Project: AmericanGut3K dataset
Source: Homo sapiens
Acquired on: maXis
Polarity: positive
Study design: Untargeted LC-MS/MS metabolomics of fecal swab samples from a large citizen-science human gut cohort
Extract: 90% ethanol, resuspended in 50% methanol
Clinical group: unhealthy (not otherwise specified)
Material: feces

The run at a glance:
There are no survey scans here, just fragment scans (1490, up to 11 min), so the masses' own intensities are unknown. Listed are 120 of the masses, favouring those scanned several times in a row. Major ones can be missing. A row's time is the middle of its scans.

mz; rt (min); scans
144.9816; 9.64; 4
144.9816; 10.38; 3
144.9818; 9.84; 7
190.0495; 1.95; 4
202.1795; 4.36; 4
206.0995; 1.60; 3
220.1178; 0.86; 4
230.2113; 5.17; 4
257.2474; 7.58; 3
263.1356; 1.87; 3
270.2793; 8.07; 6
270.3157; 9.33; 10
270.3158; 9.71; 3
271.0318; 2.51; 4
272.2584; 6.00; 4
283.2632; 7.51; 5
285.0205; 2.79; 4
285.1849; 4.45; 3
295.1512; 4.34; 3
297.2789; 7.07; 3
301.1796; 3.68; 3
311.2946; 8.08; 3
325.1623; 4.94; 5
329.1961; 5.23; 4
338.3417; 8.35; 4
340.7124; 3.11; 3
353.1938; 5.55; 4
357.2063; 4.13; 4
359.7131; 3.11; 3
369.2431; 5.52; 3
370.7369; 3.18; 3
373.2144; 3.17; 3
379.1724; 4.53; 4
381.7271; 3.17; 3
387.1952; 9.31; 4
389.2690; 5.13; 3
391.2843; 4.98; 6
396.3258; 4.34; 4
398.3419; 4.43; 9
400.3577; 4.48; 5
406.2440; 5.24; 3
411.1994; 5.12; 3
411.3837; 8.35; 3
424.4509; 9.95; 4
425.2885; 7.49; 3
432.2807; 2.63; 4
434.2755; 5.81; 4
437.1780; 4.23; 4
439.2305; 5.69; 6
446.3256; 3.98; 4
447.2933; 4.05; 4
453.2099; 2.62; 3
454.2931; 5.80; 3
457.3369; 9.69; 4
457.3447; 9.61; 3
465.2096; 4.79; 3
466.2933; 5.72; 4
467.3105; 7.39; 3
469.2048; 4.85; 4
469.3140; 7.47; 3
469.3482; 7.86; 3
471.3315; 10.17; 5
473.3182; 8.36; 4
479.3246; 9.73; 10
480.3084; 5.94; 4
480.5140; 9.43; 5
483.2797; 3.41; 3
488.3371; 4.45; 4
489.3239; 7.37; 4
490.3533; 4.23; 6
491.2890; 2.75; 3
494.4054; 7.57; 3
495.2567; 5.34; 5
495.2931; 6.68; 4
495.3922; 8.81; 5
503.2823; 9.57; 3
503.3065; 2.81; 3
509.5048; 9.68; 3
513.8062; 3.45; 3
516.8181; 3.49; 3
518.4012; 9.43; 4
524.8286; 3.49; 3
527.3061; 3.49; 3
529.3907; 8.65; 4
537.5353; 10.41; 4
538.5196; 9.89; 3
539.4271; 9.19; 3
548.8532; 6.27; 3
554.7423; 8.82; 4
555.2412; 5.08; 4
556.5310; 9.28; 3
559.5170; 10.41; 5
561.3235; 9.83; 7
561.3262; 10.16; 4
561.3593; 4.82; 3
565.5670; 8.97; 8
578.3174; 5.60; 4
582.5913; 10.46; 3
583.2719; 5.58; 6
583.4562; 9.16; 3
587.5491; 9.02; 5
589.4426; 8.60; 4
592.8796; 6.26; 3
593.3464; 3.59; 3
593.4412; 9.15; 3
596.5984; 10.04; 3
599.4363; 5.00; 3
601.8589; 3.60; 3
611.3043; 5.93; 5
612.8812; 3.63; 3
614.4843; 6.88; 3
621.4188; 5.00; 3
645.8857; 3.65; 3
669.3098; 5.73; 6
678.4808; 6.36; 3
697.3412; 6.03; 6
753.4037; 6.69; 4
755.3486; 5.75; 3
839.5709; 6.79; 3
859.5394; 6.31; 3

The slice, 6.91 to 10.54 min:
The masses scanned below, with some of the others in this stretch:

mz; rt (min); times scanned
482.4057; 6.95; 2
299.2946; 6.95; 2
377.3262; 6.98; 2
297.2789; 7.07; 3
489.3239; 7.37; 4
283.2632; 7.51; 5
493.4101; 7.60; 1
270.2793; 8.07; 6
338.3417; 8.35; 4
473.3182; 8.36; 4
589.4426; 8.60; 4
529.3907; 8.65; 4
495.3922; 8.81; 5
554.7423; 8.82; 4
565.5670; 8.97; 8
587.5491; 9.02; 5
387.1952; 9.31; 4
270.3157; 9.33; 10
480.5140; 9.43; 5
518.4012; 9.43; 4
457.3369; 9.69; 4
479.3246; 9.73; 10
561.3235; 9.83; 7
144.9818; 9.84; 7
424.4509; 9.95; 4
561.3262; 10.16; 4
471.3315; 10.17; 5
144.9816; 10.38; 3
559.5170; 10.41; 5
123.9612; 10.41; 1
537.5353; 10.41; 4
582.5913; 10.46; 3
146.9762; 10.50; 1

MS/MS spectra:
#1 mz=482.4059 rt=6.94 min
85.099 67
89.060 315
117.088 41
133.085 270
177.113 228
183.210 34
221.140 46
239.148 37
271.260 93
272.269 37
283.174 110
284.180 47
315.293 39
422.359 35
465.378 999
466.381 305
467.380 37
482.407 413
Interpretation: Likely formula C25H52O7 ([M+NH4]+, ion C25H56NO7+). Class: Organooxygen compounds.
Chance of each structure for C25H52O7 [M+NH4]+: CCCCCCCCCCCCCOCCOCCOCCOCCOCCOCCO, p=33%; CC(C)CCCCCCCCCCOCCOCCOCCOCCOCCOCCO, p=15%; something else, p=52%
Peak formulas, by exact mass: 482.407 = C25H56NO7+ (precursor); 465.378 = C25H53O7+ (loss of NH3); 283.174 = C12H27O7+ (loss of C13H29N)

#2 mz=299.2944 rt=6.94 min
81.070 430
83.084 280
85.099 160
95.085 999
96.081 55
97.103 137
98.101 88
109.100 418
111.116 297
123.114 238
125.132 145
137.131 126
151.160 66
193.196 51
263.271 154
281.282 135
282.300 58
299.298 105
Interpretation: The ion is C19H39O2+. Another ion of the same compound would help confirm this.
Peak formulas, by exact mass: 281.282 = C19H37O+ (loss of H2O); 137.131 = C10H17+; 125.132 = C9H17+ (loss of C10H22O2); 111.116 = C8H15+ (loss of C11H24O2); 109.100 = C8H13+; 95.085 = C7H11+; 81.070 = C6H9+

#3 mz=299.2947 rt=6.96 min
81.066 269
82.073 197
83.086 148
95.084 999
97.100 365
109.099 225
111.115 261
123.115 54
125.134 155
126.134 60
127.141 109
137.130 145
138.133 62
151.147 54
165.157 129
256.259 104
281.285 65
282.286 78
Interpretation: The ion is C19H39O2+. A better scan would help confirm this. Some main peaks are unassigned, so the spectrum may be mixed.

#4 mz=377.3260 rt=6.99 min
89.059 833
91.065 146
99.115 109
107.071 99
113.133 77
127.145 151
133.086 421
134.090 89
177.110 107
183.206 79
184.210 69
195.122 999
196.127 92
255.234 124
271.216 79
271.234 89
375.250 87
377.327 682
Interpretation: [M+H]+ of C21H44O5; a weak lead is 2-[2-[2-(2-tridecoxyethoxy)ethoxy]ethoxy]ethanol, CCCCCCCCCCCCCOCCOCCOCCOCCO or something close to it. A better scan would help confirm this.
Peak formulas, by exact mass: 377.327 = C21H45O5+ (precursor); 195.122 = C8H19O5+ (loss of C13H26)

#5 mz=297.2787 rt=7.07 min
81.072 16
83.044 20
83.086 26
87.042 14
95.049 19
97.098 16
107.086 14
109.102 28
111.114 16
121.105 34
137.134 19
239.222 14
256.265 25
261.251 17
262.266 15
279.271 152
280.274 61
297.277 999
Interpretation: Likely formula C19H36O2 ([M+H]+, ion C19H37O2+).

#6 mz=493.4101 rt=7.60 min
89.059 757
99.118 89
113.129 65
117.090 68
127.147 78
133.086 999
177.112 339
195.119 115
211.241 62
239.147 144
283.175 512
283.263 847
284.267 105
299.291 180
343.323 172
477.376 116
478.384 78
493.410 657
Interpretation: Likely formula C27H56O7 ([M+H]+, ion C27H57O7+). Class: Organooxygen compounds.
Chance of each structure for C27H56O7 [M+H]+: CCCCCCCCCCCCCCCOCCOCCOCCOCCOCCOCCO, p=45%; something else, p=55%
Peak formulas, by exact mass: 493.410 = C27H57O7+ (precursor); 477.376 = C26H53O7+ (loss of CH4); 283.175 = C12H27O7+; 239.147 = C10H23O6+; 211.241 = C15H31+; 117.090 = C6H13O2+

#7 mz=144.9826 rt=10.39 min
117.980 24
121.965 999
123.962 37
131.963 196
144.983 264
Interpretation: Likely inorganic or metal-containing ion.

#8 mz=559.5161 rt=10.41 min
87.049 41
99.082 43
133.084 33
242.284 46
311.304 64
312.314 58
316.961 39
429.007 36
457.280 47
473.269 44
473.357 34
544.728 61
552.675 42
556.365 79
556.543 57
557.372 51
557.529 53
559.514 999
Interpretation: Tentative composition C34H68N2NaO2+. Another ion of the same compound would help confirm this.

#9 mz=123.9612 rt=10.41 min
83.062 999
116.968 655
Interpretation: Likely inorganic or metal-containing ion. A better scan would help confirm this.

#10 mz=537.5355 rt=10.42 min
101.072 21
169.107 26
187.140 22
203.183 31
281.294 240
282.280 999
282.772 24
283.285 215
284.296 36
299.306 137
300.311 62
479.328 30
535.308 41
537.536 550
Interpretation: [M+H]+ of C34H68N2O2; a weak lead is N-[2-(hexadecanoylamino)ethyl]hexadecanamide, CCCCCCCCCCCCCCCC(=O)NCCNC(=O)CCCCCCCCCCCCCCC or something close to it. Class: Fatty Acyls.
Peak formulas, by exact mass: 537.536 = C34H69N2O2+ (precursor); 299.306 = C18H39N2O+; 282.280 = C18H36NO+; 281.294 = C18H37N2+

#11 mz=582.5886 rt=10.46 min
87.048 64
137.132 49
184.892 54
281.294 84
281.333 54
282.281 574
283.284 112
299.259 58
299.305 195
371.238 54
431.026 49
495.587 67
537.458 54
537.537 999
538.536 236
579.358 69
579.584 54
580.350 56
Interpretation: Likely formula C36H72N2O2 ([M+NH4]+, ion C36H76N3O2+). A better scan would help confirm this.
Chance of each structure for C36H72N2O2 [M+NH4]+: N-[2-(hexadecanoylamino)ethyl]octadecanamide, CCCCCCCCCCCCCCCCCC(=O)NCCNC(=O)CCCCCCCCCCCCCCC, p=40%; something else, p=60%
Peak formulas, by exact mass: 537.537 = C34H69N2O2+ (loss of C2H7N); 299.305 = C18H39N2O+; 281.294 = C18H37N2+; 137.132 = C10H17+

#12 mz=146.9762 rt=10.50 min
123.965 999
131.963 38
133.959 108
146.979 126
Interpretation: Likely inorganic or metal-containing ion. A better scan would help confirm this.

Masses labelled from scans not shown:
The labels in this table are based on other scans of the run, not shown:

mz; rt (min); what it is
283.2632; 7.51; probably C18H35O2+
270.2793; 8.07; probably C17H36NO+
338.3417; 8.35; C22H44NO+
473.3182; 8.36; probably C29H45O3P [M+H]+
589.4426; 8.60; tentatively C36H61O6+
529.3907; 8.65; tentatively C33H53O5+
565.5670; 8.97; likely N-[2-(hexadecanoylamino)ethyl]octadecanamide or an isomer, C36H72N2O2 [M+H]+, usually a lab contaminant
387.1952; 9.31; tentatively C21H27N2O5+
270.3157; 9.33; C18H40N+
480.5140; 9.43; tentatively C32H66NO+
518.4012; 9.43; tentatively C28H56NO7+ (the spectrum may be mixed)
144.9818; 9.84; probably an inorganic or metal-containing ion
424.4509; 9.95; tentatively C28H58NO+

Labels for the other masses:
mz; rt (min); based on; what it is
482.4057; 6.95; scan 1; probably C25H52O7 [M+NH4]+, in a PEG-type series, so probably a contaminant
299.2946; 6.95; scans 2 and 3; probably C19H39O2+
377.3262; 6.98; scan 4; tentatively 2-[2-[2-(2-tridecoxyethoxy)ethoxy]ethoxy]ethanol or an isomer, C21H44O5 [M+H]+, usually a lab contaminant
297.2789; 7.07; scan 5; probably C19H36O2 [M+H]+
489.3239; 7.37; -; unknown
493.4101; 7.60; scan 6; probably C27H56O7 [M+H]+
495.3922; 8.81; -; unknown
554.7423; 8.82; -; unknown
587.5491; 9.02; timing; probably [M+Na]+ of the molecule that gives 565.5670 (likely N-[2-(hexadecanoylamino)ethyl]octadecanamide or an isomer), usually a lab contaminant
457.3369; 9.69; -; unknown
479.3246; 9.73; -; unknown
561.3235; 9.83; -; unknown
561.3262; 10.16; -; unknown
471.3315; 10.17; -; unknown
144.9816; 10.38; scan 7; probably an inorganic or metal-containing ion
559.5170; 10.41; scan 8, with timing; probably [M+Na]+ of the molecule that gives 537.5353 (tentatively N-[2-(hexadecanoylamino)ethyl]hexadecanamide or an isomer), usually a lab contaminant
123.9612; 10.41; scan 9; probably an inorganic or metal-containing ion
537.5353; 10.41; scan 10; tentatively N-[2-(hexadecanoylamino)ethyl]hexadecanamide or an isomer, C34H68N2O2 [M+H]+, usually a lab contaminant
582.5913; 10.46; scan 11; probably C36H72N2O2 [M+NH4]+
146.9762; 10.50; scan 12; probably an inorganic or metal-containing ion

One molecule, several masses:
- At 8.97 min, 2 masses probably come from one molecule, likely N-[2-(hexadecanoylamino)ethyl]octadecanamide or an isomer (C36H72N2O2), usually a lab contaminant: 565.5670 [M+H]+ and 587.5491 [M+Na]+.
- At 10.41 min, 2 masses probably come from one molecule, tentatively N-[2-(hexadecanoylamino)ethyl]hexadecanamide or an isomer (C34H68N2O2), usually a lab contaminant: 537.5353 [M+H]+ and 559.5170 [M+Na]+.